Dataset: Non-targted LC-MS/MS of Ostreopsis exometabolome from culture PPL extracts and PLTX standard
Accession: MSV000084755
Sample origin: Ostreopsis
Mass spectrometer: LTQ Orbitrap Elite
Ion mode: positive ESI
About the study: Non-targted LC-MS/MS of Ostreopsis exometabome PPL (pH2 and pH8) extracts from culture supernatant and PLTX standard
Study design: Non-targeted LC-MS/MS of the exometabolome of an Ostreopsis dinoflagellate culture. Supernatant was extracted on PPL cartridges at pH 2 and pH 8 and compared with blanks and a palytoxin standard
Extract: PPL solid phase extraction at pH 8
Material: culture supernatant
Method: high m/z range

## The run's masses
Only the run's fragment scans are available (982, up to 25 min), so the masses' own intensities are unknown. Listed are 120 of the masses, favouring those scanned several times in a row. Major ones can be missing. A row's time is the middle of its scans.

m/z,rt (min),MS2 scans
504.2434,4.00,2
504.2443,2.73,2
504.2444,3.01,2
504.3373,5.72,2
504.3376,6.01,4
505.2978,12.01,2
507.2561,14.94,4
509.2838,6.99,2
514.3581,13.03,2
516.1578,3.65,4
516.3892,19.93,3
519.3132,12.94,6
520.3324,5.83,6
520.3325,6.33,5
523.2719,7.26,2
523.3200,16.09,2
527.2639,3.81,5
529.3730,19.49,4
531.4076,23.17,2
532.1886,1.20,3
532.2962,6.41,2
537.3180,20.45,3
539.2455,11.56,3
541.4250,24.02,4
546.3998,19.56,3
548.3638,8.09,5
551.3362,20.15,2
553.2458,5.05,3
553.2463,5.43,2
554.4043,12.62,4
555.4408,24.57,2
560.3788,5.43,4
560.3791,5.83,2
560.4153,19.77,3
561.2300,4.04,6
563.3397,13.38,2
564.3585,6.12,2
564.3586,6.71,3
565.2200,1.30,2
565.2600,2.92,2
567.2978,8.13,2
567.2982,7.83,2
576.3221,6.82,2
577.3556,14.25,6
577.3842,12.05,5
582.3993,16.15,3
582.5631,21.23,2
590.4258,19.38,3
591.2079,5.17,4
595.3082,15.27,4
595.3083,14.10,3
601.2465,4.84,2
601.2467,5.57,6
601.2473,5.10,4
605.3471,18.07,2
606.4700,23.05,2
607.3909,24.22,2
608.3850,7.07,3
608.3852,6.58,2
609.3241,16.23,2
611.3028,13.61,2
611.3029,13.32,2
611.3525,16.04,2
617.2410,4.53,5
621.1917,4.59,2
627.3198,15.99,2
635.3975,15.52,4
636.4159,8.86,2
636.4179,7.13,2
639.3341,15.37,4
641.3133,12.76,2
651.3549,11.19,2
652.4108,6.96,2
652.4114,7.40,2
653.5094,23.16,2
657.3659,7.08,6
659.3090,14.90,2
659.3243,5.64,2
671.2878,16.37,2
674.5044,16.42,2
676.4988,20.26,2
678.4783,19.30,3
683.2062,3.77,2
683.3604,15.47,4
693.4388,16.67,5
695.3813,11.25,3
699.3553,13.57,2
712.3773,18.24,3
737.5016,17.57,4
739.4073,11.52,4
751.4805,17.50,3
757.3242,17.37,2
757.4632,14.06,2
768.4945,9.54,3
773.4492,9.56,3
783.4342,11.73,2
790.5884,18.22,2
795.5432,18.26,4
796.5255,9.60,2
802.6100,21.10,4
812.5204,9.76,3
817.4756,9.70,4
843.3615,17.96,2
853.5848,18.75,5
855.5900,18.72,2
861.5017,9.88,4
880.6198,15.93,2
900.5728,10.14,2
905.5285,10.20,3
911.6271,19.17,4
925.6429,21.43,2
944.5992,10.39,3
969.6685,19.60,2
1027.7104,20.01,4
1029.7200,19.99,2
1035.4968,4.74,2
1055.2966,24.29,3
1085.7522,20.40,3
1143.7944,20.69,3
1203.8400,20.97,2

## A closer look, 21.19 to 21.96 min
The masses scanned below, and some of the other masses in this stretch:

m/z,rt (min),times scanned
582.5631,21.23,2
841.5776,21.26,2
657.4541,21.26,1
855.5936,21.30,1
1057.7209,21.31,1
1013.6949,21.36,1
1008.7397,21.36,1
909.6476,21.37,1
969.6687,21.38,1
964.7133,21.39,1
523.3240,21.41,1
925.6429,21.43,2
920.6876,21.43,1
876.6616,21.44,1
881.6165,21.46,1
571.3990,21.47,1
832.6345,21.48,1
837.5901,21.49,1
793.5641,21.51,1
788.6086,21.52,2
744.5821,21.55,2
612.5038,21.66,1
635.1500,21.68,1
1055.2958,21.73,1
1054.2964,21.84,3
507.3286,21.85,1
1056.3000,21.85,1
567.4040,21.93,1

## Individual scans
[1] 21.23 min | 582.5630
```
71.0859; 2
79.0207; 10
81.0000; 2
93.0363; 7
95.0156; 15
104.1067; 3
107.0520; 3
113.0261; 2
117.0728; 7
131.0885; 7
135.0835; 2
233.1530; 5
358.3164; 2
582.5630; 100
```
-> Fragments with one fitting formula: 104.1067 C5H14NO+, 71.0859 C5H11+. Commonly read as 104.1067 (choline), though other structures fit. No confident formula. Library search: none.

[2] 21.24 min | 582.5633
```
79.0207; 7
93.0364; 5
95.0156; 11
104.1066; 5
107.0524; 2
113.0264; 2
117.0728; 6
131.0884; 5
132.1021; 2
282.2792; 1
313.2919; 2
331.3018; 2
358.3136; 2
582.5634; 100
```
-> Fragments with one fitting formula: 132.1021 C6H14NO2+, 104.1066 C5H14NO+. Commonly read as 104.1066 (choline), though other structures fit. No confident formula. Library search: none.

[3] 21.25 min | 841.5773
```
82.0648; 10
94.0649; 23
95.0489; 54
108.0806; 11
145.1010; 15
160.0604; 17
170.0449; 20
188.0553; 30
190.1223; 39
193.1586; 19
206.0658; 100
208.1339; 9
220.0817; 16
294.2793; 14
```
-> Fragments with one fitting formula: 145.1010 C11H13+, 108.0806 C7H10N+, 95.0489 C6H7O+, 94.0649 C6H8N+, 82.0648 C5H8N+. No confident formula. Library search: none.

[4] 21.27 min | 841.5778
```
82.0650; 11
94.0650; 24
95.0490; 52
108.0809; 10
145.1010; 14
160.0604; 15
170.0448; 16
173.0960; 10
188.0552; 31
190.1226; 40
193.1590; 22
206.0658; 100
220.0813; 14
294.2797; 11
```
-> Fragments with one fitting formula: 145.1010 C11H13+, 108.0809 C7H10N+, 95.0490 C6H7O+, 94.0650 C6H8N+, 82.0650 C5H8N+. No confident formula. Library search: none.

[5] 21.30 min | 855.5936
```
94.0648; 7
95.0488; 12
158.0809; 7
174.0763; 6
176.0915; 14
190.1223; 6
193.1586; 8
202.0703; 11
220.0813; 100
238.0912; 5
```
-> Fragments with one fitting formula: 158.0809 C7H12NO3+, 94.0648 C6H8N+. No confident formula. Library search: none.

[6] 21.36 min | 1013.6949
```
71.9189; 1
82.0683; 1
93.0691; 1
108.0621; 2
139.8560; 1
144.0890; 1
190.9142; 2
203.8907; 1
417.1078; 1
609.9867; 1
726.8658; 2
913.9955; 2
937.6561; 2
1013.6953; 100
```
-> Ion formula C50H102NaO18+; adduct and structure open. This ion alone may not settle the call.

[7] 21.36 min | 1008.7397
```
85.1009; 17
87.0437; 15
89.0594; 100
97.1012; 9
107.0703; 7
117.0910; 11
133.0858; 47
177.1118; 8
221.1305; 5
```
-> [M+NH4]+ of C50H102O18; a weak lead is CCCCCCCCCCCCCCCCOCCOCCOCCOCCOCCOCCOCCOCCOCCOCCOCCOCCOCCOCCOCCOCCOCCO or something close to it. Estimated probability 0.54.
Annotated peaks:
  m/z 85.1009 C6H13+
  m/z 87.0437 C4H7O2+
  m/z 89.0594 C4H9O2+
  m/z 97.1012 C7H13+
  m/z 107.0703 C4H11O3+
  m/z 117.0910 C6H13O2+
  m/z 133.0858 C6H13O3+
  m/z 177.1118 C8H17O4+

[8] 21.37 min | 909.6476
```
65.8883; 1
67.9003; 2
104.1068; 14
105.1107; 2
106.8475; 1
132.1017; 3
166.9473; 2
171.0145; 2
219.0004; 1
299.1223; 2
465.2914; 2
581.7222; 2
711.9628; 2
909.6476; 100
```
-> Fragments with one fitting formula: 132.1017 C6H14NO2+, 104.1068 C5H14NO+. Commonly read as 104.1068 (choline), though other structures fit. No confident formula. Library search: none.

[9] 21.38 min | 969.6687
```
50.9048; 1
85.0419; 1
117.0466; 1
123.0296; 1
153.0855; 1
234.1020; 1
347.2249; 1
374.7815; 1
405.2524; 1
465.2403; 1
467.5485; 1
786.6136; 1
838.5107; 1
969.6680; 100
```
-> Best ion formula, uncertain: C48H98NaO17+. This ion alone may not settle the call.

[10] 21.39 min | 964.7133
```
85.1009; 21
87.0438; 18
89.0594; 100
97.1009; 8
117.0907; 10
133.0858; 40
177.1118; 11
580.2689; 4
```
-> [M+NH4]+ of C48H98O17; a weak lead is CCCCCCCCCCCCCCCCOCCOCCOCCOCCOCCOCCOCCOCCOCCOCCOCCOCCOCCOCCOCCOCCO or something close to it. Estimated probability 0.60. Class: Organooxygen compounds.
Annotated peaks:
  m/z 85.1009 C6H13+
  m/z 87.0438 C4H7O2+
  m/z 89.0594 C4H9O2+
  m/z 97.1009 C7H13+
  m/z 117.0907 C6H13O2+
  m/z 133.0858 C6H13O3+
  m/z 177.1118 C8H17O4+

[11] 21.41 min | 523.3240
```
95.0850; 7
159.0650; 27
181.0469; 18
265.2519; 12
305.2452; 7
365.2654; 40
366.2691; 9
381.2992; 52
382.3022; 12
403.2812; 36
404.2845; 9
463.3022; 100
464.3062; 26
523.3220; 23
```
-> Likely formula C27H48O8 ([M+Na]+, ion C27H48NaO8+). Estimated probability 0.96.
Annotated peaks:
  m/z 95.0850 C7H11+
  m/z 159.0650 C7H11O4+
  m/z 181.0469 C7H10NaO4+
  m/z 265.2519 C18H33O+
  m/z 305.2452 C18H34NaO2+
  m/z 365.2654 C20H38NaO4+
  m/z 381.2992 C23H41O4+
  m/z 403.2812 C23H40NaO4+
  m/z 463.3022 C25H44NaO6+
  m/z 523.3220 C27H48NaO8+ precursor

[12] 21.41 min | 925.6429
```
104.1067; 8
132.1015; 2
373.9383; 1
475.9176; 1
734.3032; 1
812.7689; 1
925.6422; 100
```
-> Ion formula C46H94NaO16+; adduct and structure open. This ion alone may not settle the call.

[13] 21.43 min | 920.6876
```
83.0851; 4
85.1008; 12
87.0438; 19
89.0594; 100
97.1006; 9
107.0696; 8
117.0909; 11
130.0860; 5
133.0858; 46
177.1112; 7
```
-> [M+NH4]+ of C46H94O16; a weak lead is CCCCCCCCCCCCCCCCOCCOCCOCCOCCOCCOCCOCCOCCOCCOCCOCCOCCOCCOCCOCCO or something close to it. Estimated probability 0.51. Class: Organooxygen compounds.
Chance of each structure for C46H94O16 [M+NH4]+:
  CCCCCCCCCCCCCCCCOCCOCCOCCOCCOCCOCCOCCOCCOCCOCCOCCOCCOCCOCCOCCO 0.37
  none of these 0.63
Annotated peaks:
  m/z 83.0851 C6H11+
  m/z 85.1008 C6H13+
  m/z 87.0438 C4H7O2+
  m/z 89.0594 C4H9O2+
  m/z 97.1006 C7H13+
  m/z 107.0696 C4H11O3+
  m/z 117.0909 C6H13O2+
  m/z 133.0858 C6H13O3+
  m/z 177.1112 C8H17O4+

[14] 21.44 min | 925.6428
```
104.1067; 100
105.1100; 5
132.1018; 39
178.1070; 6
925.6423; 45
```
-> Appears at about the same time as scan 13, and the two masses fit one molecule, C46H94O16, as [M+NH4]+ there and [M+Na]+ here. The ion is then C46H94NaO16+.

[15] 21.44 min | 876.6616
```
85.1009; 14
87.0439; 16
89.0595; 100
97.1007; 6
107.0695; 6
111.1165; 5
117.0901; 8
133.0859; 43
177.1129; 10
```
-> [M+NH4]+ of C44H90O15; a weak lead is CCCCCCCCCCCCCCCCOCCOCCOCCOCCOCCOCCOCCOCCOCCOCCOCCOCCOCCOCCO or something close to it. Estimated probability 0.52. Class: Organooxygen compounds.
Chance of each structure for C44H90O15 [M+NH4]+:
  CCCCCCCCCCCCCCCCOCCOCCOCCOCCOCCOCCOCCOCCOCCOCCOCCOCCOCCOCCO 0.43
  none of these 0.57
Annotated peaks:
  m/z 85.1009 C6H13+
  m/z 87.0439 C4H7O2+
  m/z 89.0595 C4H9O2+
  m/z 97.1007 C7H13+
  m/z 107.0695 C4H11O3+
  m/z 111.1165 C8H15+
  m/z 117.0901 C6H13O2+
  m/z 133.0859 C6H13O3+

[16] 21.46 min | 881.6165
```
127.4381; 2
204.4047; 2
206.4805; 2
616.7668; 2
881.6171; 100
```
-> Appears at about the same time as scan 15, and the two masses fit one molecule, C44H90O15, as [M+NH4]+ there and [M+Na]+ here. The ion is then C44H90NaO15+.

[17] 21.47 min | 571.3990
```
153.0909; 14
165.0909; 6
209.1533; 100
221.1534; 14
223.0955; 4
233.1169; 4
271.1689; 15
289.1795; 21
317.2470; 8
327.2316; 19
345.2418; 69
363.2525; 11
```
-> Best ion formula, uncertain: C35H55O6+. Estimated probability 0.60.
Annotated peaks:
  m/z 153.0909 C9H13O2+
  m/z 165.0909 C10H13O2+
  m/z 209.1533 C13H21O2+
  m/z 221.1534 C14H21O2+
  m/z 223.0955 C12H15O4+
  m/z 233.1169 C14H17O3+
  m/z 271.1689 C18H23O2+
  m/z 289.1795 C18H25O3+
  m/z 317.2470 C21H33O2+
  m/z 327.2316 C22H31O2+
  m/z 345.2418 C22H33O3+
  m/z 363.2525 C22H35O4+

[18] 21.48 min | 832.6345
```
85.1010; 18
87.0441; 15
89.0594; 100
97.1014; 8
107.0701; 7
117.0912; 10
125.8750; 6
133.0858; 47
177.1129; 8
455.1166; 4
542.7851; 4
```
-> Likely formula C42H86O14 ([M+NH4]+, ion C42H90NO14+). Estimated probability 0.91. Class: Organooxygen compounds.
Annotated peaks:
  m/z 85.1010 C6H13+
  m/z 87.0441 C4H7O2+
  m/z 89.0594 C4H9O2+
  m/z 97.1014 C7H13+
  m/z 107.0701 C4H11O3+
  m/z 117.0912 C6H13O2+
  m/z 133.0858 C6H13O3+

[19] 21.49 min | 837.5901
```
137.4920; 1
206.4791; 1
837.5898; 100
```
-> Comes out with scan 18, and the two masses fit one molecule, C42H86O14, as [M+NH4]+ there and [M+Na]+ here. The ion is then C42H86NaO14+.

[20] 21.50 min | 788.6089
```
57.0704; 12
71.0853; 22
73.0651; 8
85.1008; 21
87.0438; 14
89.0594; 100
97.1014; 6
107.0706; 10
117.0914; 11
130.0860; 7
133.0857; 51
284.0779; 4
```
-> Likely formula C40H82O13 ([M+NH4]+, ion C40H86NO13+). Estimated probability 0.96. Class: Organooxygen compounds.
Annotated peaks:
  m/z 57.0704 C4H9+
  m/z 71.0853 C5H11+
  m/z 73.0651 C4H9O+
  m/z 85.1008 C6H13+
  m/z 87.0438 C4H7O2+
  m/z 89.0594 C4H9O2+
  m/z 97.1014 C7H13+
  m/z 107.0706 C4H11O3+
  m/z 117.0914 C6H13O2+
  m/z 133.0857 C6H13O3+

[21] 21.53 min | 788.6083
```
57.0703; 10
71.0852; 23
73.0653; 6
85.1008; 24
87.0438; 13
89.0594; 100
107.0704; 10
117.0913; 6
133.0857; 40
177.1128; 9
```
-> Likely formula C40H82O13 ([M+NH4]+, ion C40H86NO13+). Estimated probability 0.96. Class: Organooxygen compounds.
Annotated peaks:
  m/z 57.0703 C4H9+
  m/z 71.0852 C5H11+
  m/z 73.0653 C4H9O+
  m/z 85.1008 C6H13+
  m/z 87.0438 C4H7O2+
  m/z 89.0594 C4H9O2+
  m/z 107.0704 C4H11O3+
  m/z 117.0913 C6H13O2+
  m/z 133.0857 C6H13O3+

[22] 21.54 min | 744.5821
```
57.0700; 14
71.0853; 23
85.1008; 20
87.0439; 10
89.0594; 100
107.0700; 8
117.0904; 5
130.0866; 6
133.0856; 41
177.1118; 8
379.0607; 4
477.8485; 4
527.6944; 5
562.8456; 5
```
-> Likely formula C38H78O12 ([M+NH4]+, ion C38H82NO12+). Estimated probability 0.94. Class: Organooxygen compounds.
Chance of each structure for C38H78O12 [M+NH4]+:
  CCCCCCCCCCCCCCCCOCCOCCOCCOCCOCCOCCOCCOCCOCCOCCOCCO 0.44
  none of these 0.56
Annotated peaks:
  m/z 57.0700 C4H9+
  m/z 71.0853 C5H11+
  m/z 85.1008 C6H13+
  m/z 87.0439 C4H7O2+
  m/z 89.0594 C4H9O2+
  m/z 107.0700 C4H11O3+
  m/z 117.0904 C6H13O2+
  m/z 133.0856 C6H13O3+
  m/z 177.1118 C8H17O4+

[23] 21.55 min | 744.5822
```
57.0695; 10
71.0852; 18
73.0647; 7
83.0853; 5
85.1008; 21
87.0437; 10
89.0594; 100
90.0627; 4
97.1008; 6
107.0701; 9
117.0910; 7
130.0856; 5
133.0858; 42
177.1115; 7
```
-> Likely formula C38H78O12 ([M+NH4]+, ion C38H82NO12+). Estimated probability 0.97. Class: Organooxygen compounds.
Chance of each structure for C38H78O12 [M+NH4]+:
  CCCCCCCCCCCCCCCCOCCOCCOCCOCCOCCOCCOCCOCCOCCOCCOCCO 0.44
  none of these 0.56
Annotated peaks:
  m/z 57.0695 C4H9+
  m/z 71.0852 C5H11+
  m/z 73.0647 C4H9O+
  m/z 83.0853 C6H11+
  m/z 85.1008 C6H13+
  m/z 87.0437 C4H7O2+
  m/z 89.0594 C4H9O2+
  m/z 97.1008 C7H13+
  m/z 107.0701 C4H11O3+
  m/z 117.0910 C6H13O2+
  m/z 133.0858 C6H13O3+
  m/z 177.1115 C8H17O4+

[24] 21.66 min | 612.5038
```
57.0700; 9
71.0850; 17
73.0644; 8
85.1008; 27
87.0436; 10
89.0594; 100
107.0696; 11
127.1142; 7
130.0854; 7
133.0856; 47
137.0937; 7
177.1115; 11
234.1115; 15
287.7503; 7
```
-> [M+NH4]+ of C32H66O9; a weak lead is CCCCCCCCCCCCCCCCOCCOCCOCCOCCOCCOCCOCCOCCO or something close to it. Estimated probability 0.68. Class: Organooxygen compounds.
Annotated peaks:
  m/z 57.0700 C4H9+
  m/z 71.0850 C5H11+
  m/z 73.0644 C4H9O+
  m/z 85.1008 C6H13+
  m/z 87.0436 C4H7O2+
  m/z 107.0696 C4H11O3+

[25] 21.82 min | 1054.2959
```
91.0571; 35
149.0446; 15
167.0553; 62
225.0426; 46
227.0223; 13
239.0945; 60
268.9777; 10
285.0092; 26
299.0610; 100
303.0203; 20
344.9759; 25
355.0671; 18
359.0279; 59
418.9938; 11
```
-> Likely siloxane background ion. Estimated probability 0.95.

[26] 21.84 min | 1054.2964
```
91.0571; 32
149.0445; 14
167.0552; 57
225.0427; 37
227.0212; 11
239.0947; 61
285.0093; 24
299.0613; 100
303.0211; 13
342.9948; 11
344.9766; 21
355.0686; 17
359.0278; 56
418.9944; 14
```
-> Likely siloxane background ion. Estimated probability 0.95.

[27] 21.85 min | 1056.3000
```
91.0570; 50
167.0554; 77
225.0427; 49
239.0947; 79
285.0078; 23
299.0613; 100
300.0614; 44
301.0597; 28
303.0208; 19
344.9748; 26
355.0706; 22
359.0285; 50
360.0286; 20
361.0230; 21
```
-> Likely siloxane background ion. Estimated probability 0.95.

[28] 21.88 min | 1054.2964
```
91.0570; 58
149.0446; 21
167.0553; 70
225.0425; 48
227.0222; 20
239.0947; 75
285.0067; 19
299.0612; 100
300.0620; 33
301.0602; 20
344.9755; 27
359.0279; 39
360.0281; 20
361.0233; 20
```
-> Likely siloxane background ion. Estimated probability 0.95.

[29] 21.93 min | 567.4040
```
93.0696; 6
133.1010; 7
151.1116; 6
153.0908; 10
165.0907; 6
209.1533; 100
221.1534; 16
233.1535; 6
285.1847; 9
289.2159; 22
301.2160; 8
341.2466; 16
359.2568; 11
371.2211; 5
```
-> Best ion formula, uncertain: C36H55O5+. Estimated probability 0.64.
Annotated peaks:
  m/z 93.0696 C7H9+
  m/z 133.1010 C10H13+
  m/z 151.1116 C10H15O+
  m/z 153.0908 C9H13O2+
  m/z 165.0907 C10H13O2+
  m/z 209.1533 C13H21O2+
  m/z 221.1534 C14H21O2+
  m/z 233.1535 C15H21O2+
  m/z 285.1847 C19H25O2+
  m/z 289.2159 C19H29O2+
  m/z 301.2160 C20H29O2+
  m/z 341.2466 C23H33O2+
  m/z 359.2568 C23H35O3+
  m/z 371.2211 C23H31O4+

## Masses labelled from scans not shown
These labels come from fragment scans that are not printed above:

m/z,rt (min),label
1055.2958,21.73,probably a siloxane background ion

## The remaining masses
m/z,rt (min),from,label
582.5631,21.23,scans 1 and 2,unknown
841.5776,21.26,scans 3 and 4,unknown
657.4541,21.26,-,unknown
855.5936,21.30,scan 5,unknown
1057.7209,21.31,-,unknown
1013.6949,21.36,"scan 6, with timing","probably [M+Na]+ of the molecule that gives 1008.7397 (C50H102O18), usually a lab contaminant"
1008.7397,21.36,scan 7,"tentatively CCCCCCCCCCCCCCCCOCCOCCOCCOCCOCCOCCOCCOCCOCCOCCOCCOCCOCCOCCOCCOCCOCCO or an isomer, C50H102O18 [M+NH4]+, usually a lab contaminant"
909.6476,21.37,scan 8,unknown
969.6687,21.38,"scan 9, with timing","probably [M+Na]+ of the molecule that gives 964.7133 (C48H98O17), usually a lab contaminant"
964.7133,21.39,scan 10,"tentatively CCCCCCCCCCCCCCCCOCCOCCOCCOCCOCCOCCOCCOCCOCCOCCOCCOCCOCCOCCOCCOCCO or an isomer, C48H98O17 [M+NH4]+, usually a lab contaminant"
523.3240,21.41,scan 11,probably C27H48O8 [M+Na]+
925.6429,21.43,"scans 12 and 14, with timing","probably [M+Na]+ of the molecule that gives 920.6876 (C46H94O16), usually a lab contaminant"
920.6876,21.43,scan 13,"tentatively CCCCCCCCCCCCCCCCOCCOCCOCCOCCOCCOCCOCCOCCOCCOCCOCCOCCOCCOCCOCCO or an isomer, C46H94O16 [M+NH4]+, usually a lab contaminant"
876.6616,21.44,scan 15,"tentatively CCCCCCCCCCCCCCCCOCCOCCOCCOCCOCCOCCOCCOCCOCCOCCOCCOCCOCCOCCO or an isomer, C44H90O15 [M+NH4]+, usually a lab contaminant"
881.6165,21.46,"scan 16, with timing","probably [M+Na]+ of the molecule that gives 876.6616 (C44H90O15), usually a lab contaminant"
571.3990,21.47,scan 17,tentatively C35H55O6+
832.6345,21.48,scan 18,probably C42H86O14 [M+NH4]+
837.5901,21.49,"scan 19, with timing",probably [M+Na]+ of the molecule that gives 832.6345 (C42H86O14)
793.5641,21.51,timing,probably [M+Na]+ of the molecule that gives 788.6086 (C40H82O13)
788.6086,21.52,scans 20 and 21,probably C40H82O13 [M+NH4]+
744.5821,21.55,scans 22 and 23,probably C38H78O12 [M+NH4]+
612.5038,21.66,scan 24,"tentatively CCCCCCCCCCCCCCCCOCCOCCOCCOCCOCCOCCOCCOCCO or an isomer, C32H66O9 [M+NH4]+, usually a lab contaminant"
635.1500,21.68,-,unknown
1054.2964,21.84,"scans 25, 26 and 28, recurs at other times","probably a siloxane background ion (perhaps background, or a peak's tail)"
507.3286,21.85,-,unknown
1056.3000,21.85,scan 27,probably a siloxane background ion
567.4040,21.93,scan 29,tentatively C36H55O5+

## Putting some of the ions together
- At 21.36 min, 2 masses probably come from one molecule, tentatively CCCCCCCCCCCCCCCCOCCOCCOCCOCCOCCOCCOCCOCCOCCOCCOCCOCCOCCOCCOCCOCCOCCO or an isomer (C50H102O18), usually a lab contaminant: 1008.7397 [M+NH4]+ and 1013.6949 [M+Na]+.
- At 21.39 min, 2 masses probably come from one molecule, tentatively CCCCCCCCCCCCCCCCOCCOCCOCCOCCOCCOCCOCCOCCOCCOCCOCCOCCOCCOCCOCCOCCO or an isomer (C48H98O17), usually a lab contaminant: 964.7133 [M+NH4]+ and 969.6687 [M+Na]+.
- At 21.43 min, 2 masses probably come from one molecule, tentatively CCCCCCCCCCCCCCCCOCCOCCOCCOCCOCCOCCOCCOCCOCCOCCOCCOCCOCCOCCOCCO or an isomer (C46H94O16), usually a lab contaminant: 920.6876 [M+NH4]+ and 925.6429 [M+Na]+.
- At 21.44 min, 2 masses probably come from one molecule, tentatively CCCCCCCCCCCCCCCCOCCOCCOCCOCCOCCOCCOCCOCCOCCOCCOCCOCCOCCOCCO or an isomer (C44H90O15), usually a lab contaminant: 876.6616 [M+NH4]+ and 881.6165 [M+Na]+.
- At 21.48 min, 2 masses probably come from one molecule, C42H86O14: 832.6345 [M+NH4]+ and 837.5901 [M+Na]+.
- At 21.52 min, 2 masses probably come from one molecule, C40H82O13: 788.6086 [M+NH4]+ and 793.5641 [M+Na]+.